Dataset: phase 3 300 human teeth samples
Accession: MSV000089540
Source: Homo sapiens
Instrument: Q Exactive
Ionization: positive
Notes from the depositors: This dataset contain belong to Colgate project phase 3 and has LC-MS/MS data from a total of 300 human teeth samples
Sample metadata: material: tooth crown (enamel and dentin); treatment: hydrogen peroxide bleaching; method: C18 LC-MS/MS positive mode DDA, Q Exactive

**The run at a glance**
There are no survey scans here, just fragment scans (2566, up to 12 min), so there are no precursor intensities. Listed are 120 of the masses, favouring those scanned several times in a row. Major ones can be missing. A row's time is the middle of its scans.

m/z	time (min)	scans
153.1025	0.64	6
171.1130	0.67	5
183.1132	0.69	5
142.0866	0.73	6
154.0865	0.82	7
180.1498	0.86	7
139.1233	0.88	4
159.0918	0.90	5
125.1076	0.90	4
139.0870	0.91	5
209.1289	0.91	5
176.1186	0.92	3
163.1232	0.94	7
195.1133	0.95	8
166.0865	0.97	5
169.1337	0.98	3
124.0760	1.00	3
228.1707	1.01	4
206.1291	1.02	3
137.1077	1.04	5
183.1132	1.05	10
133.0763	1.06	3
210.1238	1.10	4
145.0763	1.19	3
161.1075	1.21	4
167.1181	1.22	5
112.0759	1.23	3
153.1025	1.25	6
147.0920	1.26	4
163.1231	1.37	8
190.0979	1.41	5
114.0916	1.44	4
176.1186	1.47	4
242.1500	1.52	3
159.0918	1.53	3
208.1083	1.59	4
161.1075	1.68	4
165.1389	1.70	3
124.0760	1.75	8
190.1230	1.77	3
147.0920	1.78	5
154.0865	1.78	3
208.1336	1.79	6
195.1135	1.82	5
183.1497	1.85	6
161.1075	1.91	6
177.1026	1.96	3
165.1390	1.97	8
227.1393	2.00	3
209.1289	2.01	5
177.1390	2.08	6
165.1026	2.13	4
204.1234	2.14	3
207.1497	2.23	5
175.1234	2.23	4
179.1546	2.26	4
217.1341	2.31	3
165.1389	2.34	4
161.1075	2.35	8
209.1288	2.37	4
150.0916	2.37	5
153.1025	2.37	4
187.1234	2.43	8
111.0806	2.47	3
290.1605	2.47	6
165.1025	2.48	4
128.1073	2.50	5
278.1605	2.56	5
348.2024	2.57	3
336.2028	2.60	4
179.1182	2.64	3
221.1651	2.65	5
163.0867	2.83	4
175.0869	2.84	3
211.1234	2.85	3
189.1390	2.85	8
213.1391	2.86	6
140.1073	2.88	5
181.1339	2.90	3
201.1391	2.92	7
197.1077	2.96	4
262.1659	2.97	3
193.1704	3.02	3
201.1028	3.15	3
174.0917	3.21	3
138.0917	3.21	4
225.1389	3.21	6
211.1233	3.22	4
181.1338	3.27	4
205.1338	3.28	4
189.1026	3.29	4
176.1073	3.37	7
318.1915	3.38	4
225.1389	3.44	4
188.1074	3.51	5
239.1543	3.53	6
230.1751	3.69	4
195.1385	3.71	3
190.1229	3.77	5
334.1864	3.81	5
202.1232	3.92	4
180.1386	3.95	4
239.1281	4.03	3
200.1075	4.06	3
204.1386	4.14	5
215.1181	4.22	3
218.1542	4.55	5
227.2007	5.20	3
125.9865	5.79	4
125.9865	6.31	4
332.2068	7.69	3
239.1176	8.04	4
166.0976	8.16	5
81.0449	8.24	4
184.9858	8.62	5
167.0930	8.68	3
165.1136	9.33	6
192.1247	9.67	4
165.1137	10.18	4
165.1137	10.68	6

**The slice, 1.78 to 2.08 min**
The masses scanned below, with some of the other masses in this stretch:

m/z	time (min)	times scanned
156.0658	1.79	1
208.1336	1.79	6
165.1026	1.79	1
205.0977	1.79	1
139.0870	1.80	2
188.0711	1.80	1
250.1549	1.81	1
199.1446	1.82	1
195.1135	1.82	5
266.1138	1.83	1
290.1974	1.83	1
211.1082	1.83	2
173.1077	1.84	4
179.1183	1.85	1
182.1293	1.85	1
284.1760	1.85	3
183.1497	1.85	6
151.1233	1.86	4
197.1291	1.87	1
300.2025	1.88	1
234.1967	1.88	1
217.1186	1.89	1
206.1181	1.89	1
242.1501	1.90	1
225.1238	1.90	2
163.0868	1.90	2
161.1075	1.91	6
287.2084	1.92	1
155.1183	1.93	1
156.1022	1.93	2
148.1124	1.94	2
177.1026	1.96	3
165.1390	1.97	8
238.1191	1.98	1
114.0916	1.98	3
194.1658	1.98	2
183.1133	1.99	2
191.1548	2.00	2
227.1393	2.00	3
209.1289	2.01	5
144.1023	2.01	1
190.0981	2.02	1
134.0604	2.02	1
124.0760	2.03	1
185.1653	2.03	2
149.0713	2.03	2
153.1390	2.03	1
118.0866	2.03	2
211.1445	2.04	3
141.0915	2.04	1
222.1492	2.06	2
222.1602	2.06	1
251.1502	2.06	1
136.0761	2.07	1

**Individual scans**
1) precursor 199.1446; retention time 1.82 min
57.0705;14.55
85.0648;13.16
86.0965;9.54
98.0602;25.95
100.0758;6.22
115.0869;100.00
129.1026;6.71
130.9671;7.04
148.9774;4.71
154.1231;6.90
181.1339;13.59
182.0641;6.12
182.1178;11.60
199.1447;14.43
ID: Composition C10H19N2O2+; not identified further. Estimated probability 0.98.
Annotated peaks:
  57.0705 C4H9+
  85.0648 C5H9O+
  86.0965 C5H12N+
  98.0602 C5H8NO+
  100.0758 C5H10NO+ loss of C5H9NO
  115.0869 C5H11N2O+ loss of C5H8O
  129.1026 C6H13N2O+ loss of C4H6O
  154.1231 C9H16NO+ loss of CH3NO
  181.1339 C10H17N2O+ loss of H2O
  182.1178 C10H16NO2+ loss of NH3
  199.1447 C10H19N2O2+ (precursor)

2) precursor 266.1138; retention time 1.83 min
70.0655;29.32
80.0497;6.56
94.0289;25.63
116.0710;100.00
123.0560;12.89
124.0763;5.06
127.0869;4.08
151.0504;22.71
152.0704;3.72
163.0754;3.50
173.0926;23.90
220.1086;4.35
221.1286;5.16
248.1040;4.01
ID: Ion C12H16N3O4+, likely [M+H]+ of C12H15N3O4; structure open. Estimated probability 0.97. Likely class: Carboxylic acids and derivatives.
Possible structures for C12H15N3O4 [M+H]+ (probability):
  0.21 O=C(NCC(=O)N1CCCC1C(=O)O)c1ccc[nH]1 (in silico)
  0.79 other
Annotated peaks:
  70.0655 C4H8N+
  80.0497 C5H6N+
  94.0289 C5H4NO+
  116.0710 C5H10NO2+
  123.0560 C6H7N2O+
  124.0763 C7H10NO+
  127.0869 C6H11N2O+
  151.0504 C7H7N2O2+
  173.0926 C7H13N2O3+ loss of C5H3NO
  220.1086 C11H14N3O2+ loss of CH2O2
  248.1040 C12H14N3O3+ loss of H2O

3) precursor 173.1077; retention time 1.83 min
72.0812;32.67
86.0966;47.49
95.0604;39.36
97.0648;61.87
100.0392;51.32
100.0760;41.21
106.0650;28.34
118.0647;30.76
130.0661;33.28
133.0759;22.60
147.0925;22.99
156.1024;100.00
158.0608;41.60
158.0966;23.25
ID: Best ion formula, uncertain: C11H13N2+. This scan alone may not settle the call. Some main peaks are unassigned, so the spectrum may be mixed.

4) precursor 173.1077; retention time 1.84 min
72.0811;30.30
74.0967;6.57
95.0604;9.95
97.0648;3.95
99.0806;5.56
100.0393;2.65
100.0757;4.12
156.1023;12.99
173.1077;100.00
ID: Best ion formula, uncertain: C11H13N2+. This scan alone may not settle the call.

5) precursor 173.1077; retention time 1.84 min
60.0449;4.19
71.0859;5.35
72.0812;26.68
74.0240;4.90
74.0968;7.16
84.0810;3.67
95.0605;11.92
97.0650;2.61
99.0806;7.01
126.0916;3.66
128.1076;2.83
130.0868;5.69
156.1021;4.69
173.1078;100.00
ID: Best ion formula, uncertain: C11H13N2+.

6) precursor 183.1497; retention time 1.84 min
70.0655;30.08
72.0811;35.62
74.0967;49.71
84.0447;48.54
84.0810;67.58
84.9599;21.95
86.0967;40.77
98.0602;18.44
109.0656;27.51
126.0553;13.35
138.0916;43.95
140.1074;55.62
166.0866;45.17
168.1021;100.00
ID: Best ion formula, uncertain: C10H19N2O+. This scan alone may not settle the call. Estimated probability 0.85.
Annotated peaks:
  70.0655 C4H8N+
  72.0811 C4H10N+
  74.0967 C4H12N+
  84.0447 C4H6NO+ loss of C6H13N
  84.0810 C5H10N+ loss of C5H9NO
  86.0967 C5H12N+ loss of C5H7NO
  98.0602 C5H8NO+ loss of C5H11N
  109.0656 C7H9O+ loss of C3H10N2
  138.0916 C8H12NO+ loss of C2H7N
  140.1074 C8H14NO+ loss of C2H5N

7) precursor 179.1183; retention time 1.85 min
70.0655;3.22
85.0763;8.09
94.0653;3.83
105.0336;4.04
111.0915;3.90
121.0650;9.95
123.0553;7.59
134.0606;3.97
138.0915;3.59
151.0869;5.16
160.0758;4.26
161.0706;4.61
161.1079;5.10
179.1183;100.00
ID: Composition C10H15N2O+; not identified further. Estimated probability 0.98.
Annotated peaks:
  70.0655 C4H8N+
  85.0763 C4H9N2+ loss of C6H6O
  94.0653 C6H8N+ loss of C4H7NO
  105.0336 C7H5O+ loss of C3H10N2
  111.0915 C6H11N2+ loss of C4H4O
  121.0650 C8H9O+ loss of C2H6N2
  123.0553 C6H7N2O+ loss of C4H8
  134.0606 C8H8NO+ loss of C2H7N
  138.0915 C8H12NO+ loss of C2H3N
  151.0869 C8H11N2O+ loss of C2H4
  161.1079 C10H13N2+ loss of H2O
  179.1183 C10H15N2O+ (precursor)

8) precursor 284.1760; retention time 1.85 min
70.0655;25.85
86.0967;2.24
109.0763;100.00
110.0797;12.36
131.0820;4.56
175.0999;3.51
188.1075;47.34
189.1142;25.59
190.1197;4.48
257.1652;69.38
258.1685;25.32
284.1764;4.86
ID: Composition C17H22N3O+; not identified further. Estimated probability 0.96.
Annotated peaks:
  70.0655 C4H8N+
  109.0763 C6H9N2+
  188.1075 C12H14NO+ loss of C5H8N2
  257.1652 C16H21N2O+ loss of HCN
  284.1764 C17H22N3O+ (precursor)

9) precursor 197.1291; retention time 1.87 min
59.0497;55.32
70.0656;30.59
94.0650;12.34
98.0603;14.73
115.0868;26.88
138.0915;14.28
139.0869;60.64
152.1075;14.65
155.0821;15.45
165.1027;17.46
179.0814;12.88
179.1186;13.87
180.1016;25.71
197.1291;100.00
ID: Best ion formula, uncertain: C10H17N2O2+. Estimated probability 0.75.
Annotated peaks:
  59.0497 C3H7O+
  70.0656 C4H8N+
  94.0650 C6H8N+
  98.0603 C5H8NO+ loss of C5H9NO
  115.0868 C5H11N2O+ loss of C5H6O
  138.0915 C8H12NO+ loss of C2H5NO
  139.0869 C7H11N2O+ loss of C3H6O
  152.1075 C9H14NO+ loss of CH3NO
  155.0821 C7H11N2O2+ loss of C3H6
  165.1027 C9H13N2O+ loss of CH4O
  179.1186 C10H15N2O+ loss of H2O
  180.1016 C10H14NO2+ loss of NH3
  197.1291 C10H17N2O2+ (precursor)

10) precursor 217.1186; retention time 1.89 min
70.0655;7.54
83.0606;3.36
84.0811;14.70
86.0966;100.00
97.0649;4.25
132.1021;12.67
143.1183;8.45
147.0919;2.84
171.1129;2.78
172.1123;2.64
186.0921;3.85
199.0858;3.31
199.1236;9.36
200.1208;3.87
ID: Ion C9H17N2O4+, likely [M+H]+ of C9H16N2O4; structure open. Estimated probability 0.97. Likely class: Carboxylic acids and derivatives.
Possible structures for C9H16N2O4 [M+H]+ (probability):
  0.18 2-[(2-formamidoacetyl)amino]-4-methylpentanoic acid, CC(C)CC(NC(=O)CNC=O)C(=O)O
  0.82 other
Annotated peaks:
  70.0655 C4H8N+
  84.0811 C5H10N+
  86.0966 C5H12N+
  97.0649 C6H9O+
  132.1021 C6H14NO2+ loss of C3H3NO2
  143.1183 C7H15N2O+ loss of C2H2O3

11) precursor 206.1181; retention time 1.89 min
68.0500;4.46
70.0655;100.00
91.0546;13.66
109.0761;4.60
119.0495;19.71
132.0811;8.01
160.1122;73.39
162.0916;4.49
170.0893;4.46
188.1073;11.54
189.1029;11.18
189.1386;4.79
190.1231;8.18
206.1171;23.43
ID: Composition C12H16NO2+; not identified further. Estimated probability 1.00.
Annotated peaks:
  68.0500 C4H6N+
  70.0655 C4H8N+
  91.0546 C7H7+
  119.0495 C8H7O+ loss of C4H9NO
  132.0811 C9H10N+ loss of C3H6O2
  160.1122 C11H14N+ loss of CH2O2
  162.0916 C10H12NO+ loss of C2H4O
  188.1073 C12H14NO+ loss of H2O
  206.1171 C12H16NO2+ (precursor)

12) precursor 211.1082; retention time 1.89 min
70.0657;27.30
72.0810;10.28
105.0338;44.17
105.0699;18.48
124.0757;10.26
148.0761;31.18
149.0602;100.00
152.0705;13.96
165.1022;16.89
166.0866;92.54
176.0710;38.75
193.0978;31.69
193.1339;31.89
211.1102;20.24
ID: Composition C10H15N2O3+; not identified further. Estimated probability 0.96.
Annotated peaks:
  70.0657 C4H8N+
  72.0810 C4H10N+
  105.0338 C7H5O+
  105.0699 C8H9+
  124.0757 C7H10NO+ loss of C3H5NO2
  148.0761 C9H10NO+ loss of CH5NO2
  149.0602 C9H9O2+ loss of CH6N2O
  152.0705 C8H10NO2+ loss of C2H5NO
  165.1022 C9H13N2O+ loss of CH2O2
  166.0866 C9H12NO2+ loss of CH3NO
  176.0710 C10H10NO2+ loss of H2O + NH3
  193.0978 C10H13N2O2+ loss of H2O
  211.1102 C10H15N2O3+ (precursor)

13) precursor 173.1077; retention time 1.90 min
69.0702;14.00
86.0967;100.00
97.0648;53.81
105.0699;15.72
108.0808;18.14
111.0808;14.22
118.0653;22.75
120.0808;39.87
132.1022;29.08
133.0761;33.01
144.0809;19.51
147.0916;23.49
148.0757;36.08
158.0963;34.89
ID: Best ion formula, uncertain: C11H13N2+. This scan alone may not settle the call.

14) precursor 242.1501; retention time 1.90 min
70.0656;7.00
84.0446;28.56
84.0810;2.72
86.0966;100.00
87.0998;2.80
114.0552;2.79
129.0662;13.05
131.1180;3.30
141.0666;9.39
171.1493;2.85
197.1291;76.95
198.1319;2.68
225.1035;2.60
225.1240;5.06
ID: [M+H]+ of C11H19N3O3; a weak lead is CC(C)CC1NC(=O)C(CCC(N)=O)NC1=O or something close to it. Estimated probability 0.51. Likely class: Carboxylic acids and derivatives.
Annotated peaks:
  70.0656 C4H8N+
  84.0446 C4H6NO+
  86.0966 C5H12N+
  129.0662 C5H9N2O2+
  141.0666 C6H9N2O2+
  197.1291 C10H17N2O2+ loss of CH3NO
  225.1240 C11H17N2O3+ loss of NH3

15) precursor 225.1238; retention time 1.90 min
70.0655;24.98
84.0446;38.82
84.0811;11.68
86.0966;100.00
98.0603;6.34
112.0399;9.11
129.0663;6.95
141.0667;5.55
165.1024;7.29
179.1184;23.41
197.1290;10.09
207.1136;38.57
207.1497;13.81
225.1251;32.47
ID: Elutes with scan 14, and together they fit one molecule, C11H19N3O3, as [M+H]+ there and [M+H-NH3]+ here. So this ion is probably C11H17N2O3+.
Annotated peaks:
  70.0655 C4H8N+
  84.0446 C4H6NO+
  84.0811 C5H10N+
  86.0966 C5H12N+
  98.0603 C5H8NO+
  112.0399 C5H6NO2+
  129.0663 C5H9N2O2+ loss of C6H8O
  141.0667 C6H9N2O2+ loss of C5H8O
  165.1024 C9H13N2O+ loss of C2H4O2
  179.1184 C10H15N2O+ loss of CH2O2
  197.1290 C10H17N2O2+ loss of CO
  207.1136 C11H15N2O2+ loss of H2O
  225.1251 C11H17N2O3+ (precursor)

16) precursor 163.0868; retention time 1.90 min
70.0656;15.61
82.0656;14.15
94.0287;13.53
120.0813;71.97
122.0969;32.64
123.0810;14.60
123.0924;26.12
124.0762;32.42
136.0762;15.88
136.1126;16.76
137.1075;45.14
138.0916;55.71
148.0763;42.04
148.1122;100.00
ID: Composition C9H11N2O+; not identified further. This scan alone may not settle the call. Some main peaks are unassigned, so the spectrum may be mixed.

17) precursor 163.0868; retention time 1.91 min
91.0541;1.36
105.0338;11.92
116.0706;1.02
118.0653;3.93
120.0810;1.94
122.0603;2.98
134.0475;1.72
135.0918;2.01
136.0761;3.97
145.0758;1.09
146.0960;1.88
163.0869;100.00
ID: Composition C9H11N2O+; not identified further. Estimated probability 1.00.
Annotated peaks:
  91.0541 C7H7+ loss of C2H4N2O
  105.0338 C7H5O+ loss of C2H6N2
  118.0653 C8H8N+ loss of CH3NO
  120.0810 C8H10N+ loss of HNCO
  122.0603 C7H8NO+ loss of C2H3N
  134.0475 C7H6N2O+•
  135.0918 C8H11N2+ loss of CO
  136.0761 C8H10NO+ loss of HCN
  145.0758 C9H9N2+ loss of H2O
  163.0869 C9H11N2O+ (precursor)

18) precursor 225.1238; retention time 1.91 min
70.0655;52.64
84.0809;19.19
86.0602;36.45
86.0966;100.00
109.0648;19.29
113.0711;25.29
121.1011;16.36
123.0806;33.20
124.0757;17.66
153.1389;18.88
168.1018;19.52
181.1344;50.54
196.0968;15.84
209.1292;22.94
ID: Comes out with scan 14, and together they fit one molecule, C11H19N3O3, as [M+H]+ there and [M+H-NH3]+ here. The ion is then C11H17N2O3+.
Annotated peaks:
  70.0655 C4H8N+
  84.0809 C5H10N+
  86.0602 C4H8NO+
  86.0966 C5H12N+
  109.0648 C7H9O+
  113.0711 C5H9N2O+
  121.1011 C9H13+
  123.0806 C8H11O+
  124.0757 C7H10NO+
  153.1389 C9H17N2+ loss of C2O3
  168.1018 C9H14NO2+ loss of C2H3NO
  181.1344 C10H17N2O+ loss of CO2
  196.0968 C10H14NO3+ loss of CH3N

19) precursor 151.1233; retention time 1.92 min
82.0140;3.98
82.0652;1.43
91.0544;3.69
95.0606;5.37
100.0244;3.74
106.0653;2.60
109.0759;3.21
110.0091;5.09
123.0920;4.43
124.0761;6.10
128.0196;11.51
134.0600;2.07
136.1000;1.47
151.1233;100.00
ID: Best ion formula, uncertain: C9H15N2+. This scan alone may not settle the call.

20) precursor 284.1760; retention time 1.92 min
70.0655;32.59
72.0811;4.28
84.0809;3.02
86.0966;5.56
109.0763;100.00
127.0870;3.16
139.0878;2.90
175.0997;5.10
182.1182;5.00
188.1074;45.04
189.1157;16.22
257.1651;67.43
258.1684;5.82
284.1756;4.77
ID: Composition C17H22N3O+; not identified further. Estimated probability 0.96.
Annotated peaks:
  70.0655 C4H8N+
  72.0811 C4H10N+
  86.0966 C5H12N+
  109.0763 C6H9N2+
  188.1074 C12H14NO+ loss of C5H8N2
  189.1157 C12H15NO+•
  257.1651 C16H21N2O+ loss of HCN
  284.1756 C17H22N3O+ (precursor)

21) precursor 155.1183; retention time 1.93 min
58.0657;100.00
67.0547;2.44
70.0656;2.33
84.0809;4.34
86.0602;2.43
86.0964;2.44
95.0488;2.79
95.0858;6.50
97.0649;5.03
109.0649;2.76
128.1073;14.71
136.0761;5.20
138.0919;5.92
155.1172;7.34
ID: Composition C8H15N2O+; not identified further. Estimated probability 1.00.
Annotated peaks:
  58.0657 C3H8N+ loss of C5H7NO
  84.0809 C5H10N+ loss of C3H5NO
  95.0858 C7H11+ loss of CH4N2O
  97.0649 C6H9O+ loss of C2H6N2
  128.1073 C7H14NO+ loss of HCN
  138.0919 C8H12NO+ loss of NH3
  155.1172 C8H15N2O+ (precursor)

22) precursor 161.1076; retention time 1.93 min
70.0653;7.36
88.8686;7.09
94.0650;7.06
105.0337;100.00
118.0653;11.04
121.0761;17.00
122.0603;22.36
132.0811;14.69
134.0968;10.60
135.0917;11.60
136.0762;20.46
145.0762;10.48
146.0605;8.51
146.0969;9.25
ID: Best ion formula, uncertain: C10H13N2+. This scan alone may not settle the call. Some main peaks are unassigned, so the spectrum may be mixed.

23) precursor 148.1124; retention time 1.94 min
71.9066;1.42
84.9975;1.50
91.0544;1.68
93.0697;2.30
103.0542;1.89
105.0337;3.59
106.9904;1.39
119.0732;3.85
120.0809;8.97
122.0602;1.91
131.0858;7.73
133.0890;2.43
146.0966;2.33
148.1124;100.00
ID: Composition C10H14N+; not identified further. Estimated probability 1.00.
Annotated peaks:
  91.0544 C7H7+ loss of C3H7N
  93.0697 C7H9+ loss of C3H5N
  103.0542 C8H7+ loss of C2H7N
  119.0732 C8H9N+•
  120.0809 C8H10N+ loss of C2H4
  131.0858 C10H11+ loss of NH3
  148.1124 C10H14N+ (precursor)

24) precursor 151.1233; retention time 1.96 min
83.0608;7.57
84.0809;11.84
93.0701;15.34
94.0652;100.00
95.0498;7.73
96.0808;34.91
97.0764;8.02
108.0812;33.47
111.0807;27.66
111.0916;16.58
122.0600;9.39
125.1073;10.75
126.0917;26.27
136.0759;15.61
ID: Best ion formula, uncertain: C9H15N2+. This scan alone may not settle the call. Estimated probability 0.84.
Annotated peaks:
  83.0608 C4H7N2+ loss of C5H8
  84.0809 C5H10N+ loss of C4H5N
  93.0701 C7H9+ loss of C2H6N2
  94.0652 C6H8N+ loss of C3H7N
  96.0808 C6H10N+ loss of C3H5N
  97.0764 C5H9N2+ loss of C4H6
  108.0812 C7H10N+ loss of C2H5N
  111.0916 C6H11N2+ loss of C3H4
  125.1073 C7H13N2+ loss of C2H2

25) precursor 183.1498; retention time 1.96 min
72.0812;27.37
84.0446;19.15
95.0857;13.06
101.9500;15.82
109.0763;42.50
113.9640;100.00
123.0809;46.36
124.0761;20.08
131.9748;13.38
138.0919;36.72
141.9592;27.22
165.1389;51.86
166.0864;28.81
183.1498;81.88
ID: Mass differences fit H2O to 165.1389, C2H7N to 138.0919, C3H9N to 124.0761. Fragments with one fitting formula: 165.1389 C10H17N2+, 138.0919 C8H12NO+, 124.0761 C7H10NO+, 123.0809 C8H11O+, 109.0763 C6H9N2+, 95.0857 C7H11+, 84.0446 C4H6NO+, 72.0812 C4H10N+.

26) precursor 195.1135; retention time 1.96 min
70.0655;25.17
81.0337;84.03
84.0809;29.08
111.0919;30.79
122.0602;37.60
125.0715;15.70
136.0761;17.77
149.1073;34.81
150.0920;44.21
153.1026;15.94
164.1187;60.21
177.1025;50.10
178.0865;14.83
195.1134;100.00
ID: Ion C10H15N2O2+, likely [M+H]+ of C10H14N2O2; structure open. Estimated probability 0.85.
Annotated peaks:
  70.0655 C4H8N+
  81.0337 C5H5O+
  84.0809 C5H10N+
  111.0919 C6H11N2+ loss of C4H4O2
  122.0602 C7H8NO+ loss of C3H7NO
  125.0715 C6H9N2O+ loss of C4H6O
  136.0761 C8H10NO+ loss of C2H5NO
  149.1073 C9H13N2+ loss of CH2O2
  150.0920 C9H12NO+ loss of CH3NO
  153.1026 C8H13N2O+ loss of C2H2O
  177.1025 C10H13N2O+ loss of H2O
  178.0865 C10H12NO2+ loss of NH3
  195.1134 C10H15N2O2+ (precursor)

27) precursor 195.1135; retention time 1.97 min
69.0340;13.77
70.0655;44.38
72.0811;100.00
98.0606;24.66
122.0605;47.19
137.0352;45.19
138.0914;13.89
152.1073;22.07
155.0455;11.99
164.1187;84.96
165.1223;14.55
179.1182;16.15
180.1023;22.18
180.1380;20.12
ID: Ion C10H15N2O2+, likely [M+H]+ of C10H14N2O2; structure open. This scan alone may not settle the call. Estimated probability 0.79.
Annotated peaks:
  69.0340 C4H5O+
  70.0655 C4H8N+
  72.0811 C4H10N+
  98.0606 C5H8NO+ loss of C5H7NO
  122.0605 C7H8NO+ loss of C3H7NO
  137.0352 C6H5N2O2+ loss of C4H10
  138.0914 C8H12NO+ loss of C2H3NO
  152.1073 C9H14NO+ loss of HNCO

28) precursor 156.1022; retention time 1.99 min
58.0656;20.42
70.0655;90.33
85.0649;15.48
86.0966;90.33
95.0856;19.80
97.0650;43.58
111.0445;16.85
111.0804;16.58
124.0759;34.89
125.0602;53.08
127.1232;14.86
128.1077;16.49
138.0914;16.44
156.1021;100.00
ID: Composition C8H14NO2+; not identified further. Estimated probability 1.00.
Annotated peaks:
  58.0656 C3H8N+ loss of C5H6O2
  70.0655 C4H8N+ loss of C4H6O2
  85.0649 C5H9O+ loss of C3H5NO
  86.0966 C5H12N+ loss of C3H2O2
  95.0856 C7H11+ loss of CH3NO2
  97.0650 C6H9O+ loss of C2H5NO
  111.0445 C6H7O2+ loss of C2H7N
  111.0804 C7H11O+ loss of CH3NO
  124.0759 C7H10NO+ loss of CH4O
  125.0602 C7H9O2+ loss of CH5N
  128.1077 C7H14NO+ loss of CO
  138.0914 C8H12NO+ loss of H2O
  156.1021 C8H14NO2+ (precursor)

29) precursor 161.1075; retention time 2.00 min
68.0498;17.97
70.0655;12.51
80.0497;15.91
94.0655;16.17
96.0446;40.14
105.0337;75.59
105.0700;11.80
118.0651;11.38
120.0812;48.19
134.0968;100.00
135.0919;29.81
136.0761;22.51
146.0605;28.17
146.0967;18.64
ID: Best ion formula, uncertain: C10H13N2+. Estimated probability 0.53.
Annotated peaks:
  68.0498 C4H6N+ loss of C6H7N
  70.0655 C4H8N+ loss of C6H5N
  80.0497 C5H6N+ loss of C5H7N
  94.0655 C6H8N+ loss of C4H5N
  105.0700 C8H9+ loss of C2H4N2
  118.0651 C8H8N+ loss of C2H5N
  120.0812 C8H10N+ loss of C2H3N
  134.0968 C9H12N+ loss of HCN
  135.0919 C8H11N2+ loss of C2H2

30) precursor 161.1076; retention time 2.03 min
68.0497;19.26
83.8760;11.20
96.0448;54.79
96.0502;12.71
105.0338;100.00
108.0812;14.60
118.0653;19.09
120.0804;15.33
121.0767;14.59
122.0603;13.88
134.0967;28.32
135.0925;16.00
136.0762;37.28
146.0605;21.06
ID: Best ion formula, uncertain: C10H13N2+. Some main peaks are unassigned, so the spectrum may be mixed.

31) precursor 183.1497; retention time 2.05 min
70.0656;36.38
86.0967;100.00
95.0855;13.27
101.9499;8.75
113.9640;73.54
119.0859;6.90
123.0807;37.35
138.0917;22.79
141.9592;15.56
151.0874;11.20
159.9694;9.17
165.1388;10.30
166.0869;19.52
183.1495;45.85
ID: Best ion formula, uncertain: C10H19N2O+. Estimated probability 0.87.
Annotated peaks:
  70.0656 C4H8N+
  86.0967 C5H12N+ loss of C5H7NO
  95.0855 C7H11+ loss of C3H8N2O
  119.0859 C9H11+
  123.0807 C8H11O+ loss of C2H8N2
  138.0917 C8H12NO+ loss of C2H7N
  165.1388 C10H17N2+ loss of H2O
  183.1495 C10H19N2O+ (precursor)

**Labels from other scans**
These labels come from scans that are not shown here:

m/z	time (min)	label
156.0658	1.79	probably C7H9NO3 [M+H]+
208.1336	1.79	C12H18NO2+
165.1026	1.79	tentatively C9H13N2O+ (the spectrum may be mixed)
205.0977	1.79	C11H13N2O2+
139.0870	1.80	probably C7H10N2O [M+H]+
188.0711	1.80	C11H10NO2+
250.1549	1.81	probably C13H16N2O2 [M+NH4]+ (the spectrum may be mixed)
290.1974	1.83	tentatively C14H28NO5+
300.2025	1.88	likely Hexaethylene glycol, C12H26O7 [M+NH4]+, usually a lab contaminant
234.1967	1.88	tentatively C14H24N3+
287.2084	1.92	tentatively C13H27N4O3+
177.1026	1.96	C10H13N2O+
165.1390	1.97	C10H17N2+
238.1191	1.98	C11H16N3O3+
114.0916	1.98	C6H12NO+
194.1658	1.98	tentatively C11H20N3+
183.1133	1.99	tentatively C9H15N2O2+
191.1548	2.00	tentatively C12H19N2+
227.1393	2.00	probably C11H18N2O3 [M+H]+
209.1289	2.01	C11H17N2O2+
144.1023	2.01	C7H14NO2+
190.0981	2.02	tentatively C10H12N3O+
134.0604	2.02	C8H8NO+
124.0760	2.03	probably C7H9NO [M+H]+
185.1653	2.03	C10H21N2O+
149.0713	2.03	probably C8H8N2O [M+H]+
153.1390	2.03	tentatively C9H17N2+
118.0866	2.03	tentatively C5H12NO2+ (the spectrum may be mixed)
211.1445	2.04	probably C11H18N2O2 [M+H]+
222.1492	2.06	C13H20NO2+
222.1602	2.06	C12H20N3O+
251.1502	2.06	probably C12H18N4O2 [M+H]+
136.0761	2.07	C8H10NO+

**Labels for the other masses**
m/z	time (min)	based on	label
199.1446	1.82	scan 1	C10H19N2O2+
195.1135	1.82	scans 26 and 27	probably C10H14N2O2 [M+H]+
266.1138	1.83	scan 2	probably C12H15N3O4 [M+H]+
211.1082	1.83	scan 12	C10H15N2O3+
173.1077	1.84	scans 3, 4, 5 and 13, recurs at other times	tentatively C11H13N2+ (the spectrum may be mixed) (perhaps background, or a peak's tail)
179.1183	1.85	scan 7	C10H15N2O+
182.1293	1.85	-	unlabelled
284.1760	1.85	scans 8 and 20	C17H22N3O+
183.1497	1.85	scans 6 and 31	tentatively C10H19N2O+
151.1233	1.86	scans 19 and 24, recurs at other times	tentatively C9H15N2+ (perhaps background, or a peak's tail)
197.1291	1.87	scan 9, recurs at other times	tentatively C10H17N2O2+ (perhaps background, or a peak's tail)
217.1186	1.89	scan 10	probably C9H16N2O4 [M+H]+
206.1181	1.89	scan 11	C12H16NO2+
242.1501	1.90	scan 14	tentatively CC(C)CC1NC(=O)C(CCC(N)=O)NC1=O or an isomer, C11H19N3O3 [M+H]+
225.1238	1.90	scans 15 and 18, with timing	probably [M+H-NH3]+ of the molecule that gives 242.1501 (tentatively CC(C)CC1NC(=O)C(CCC(N)=O)NC1=O or an isomer)
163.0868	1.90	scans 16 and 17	probably C9H11N2O+ (the spectrum may be mixed)
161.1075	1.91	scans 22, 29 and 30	tentatively C10H13N2+ (the spectrum may be mixed)
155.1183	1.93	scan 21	C8H15N2O+
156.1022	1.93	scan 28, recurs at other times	C8H14NO2+ (perhaps background, or a peak's tail)
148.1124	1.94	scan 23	C10H14N+
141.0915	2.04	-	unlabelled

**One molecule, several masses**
- At 1.90 min, 2 masses probably come from one molecule, tentatively CC(C)CC1NC(=O)C(CCC(N)=O)NC1=O or an isomer (C11H19N3O3): 242.1501 [M+H]+ and 225.1238 [M+H-NH3]+.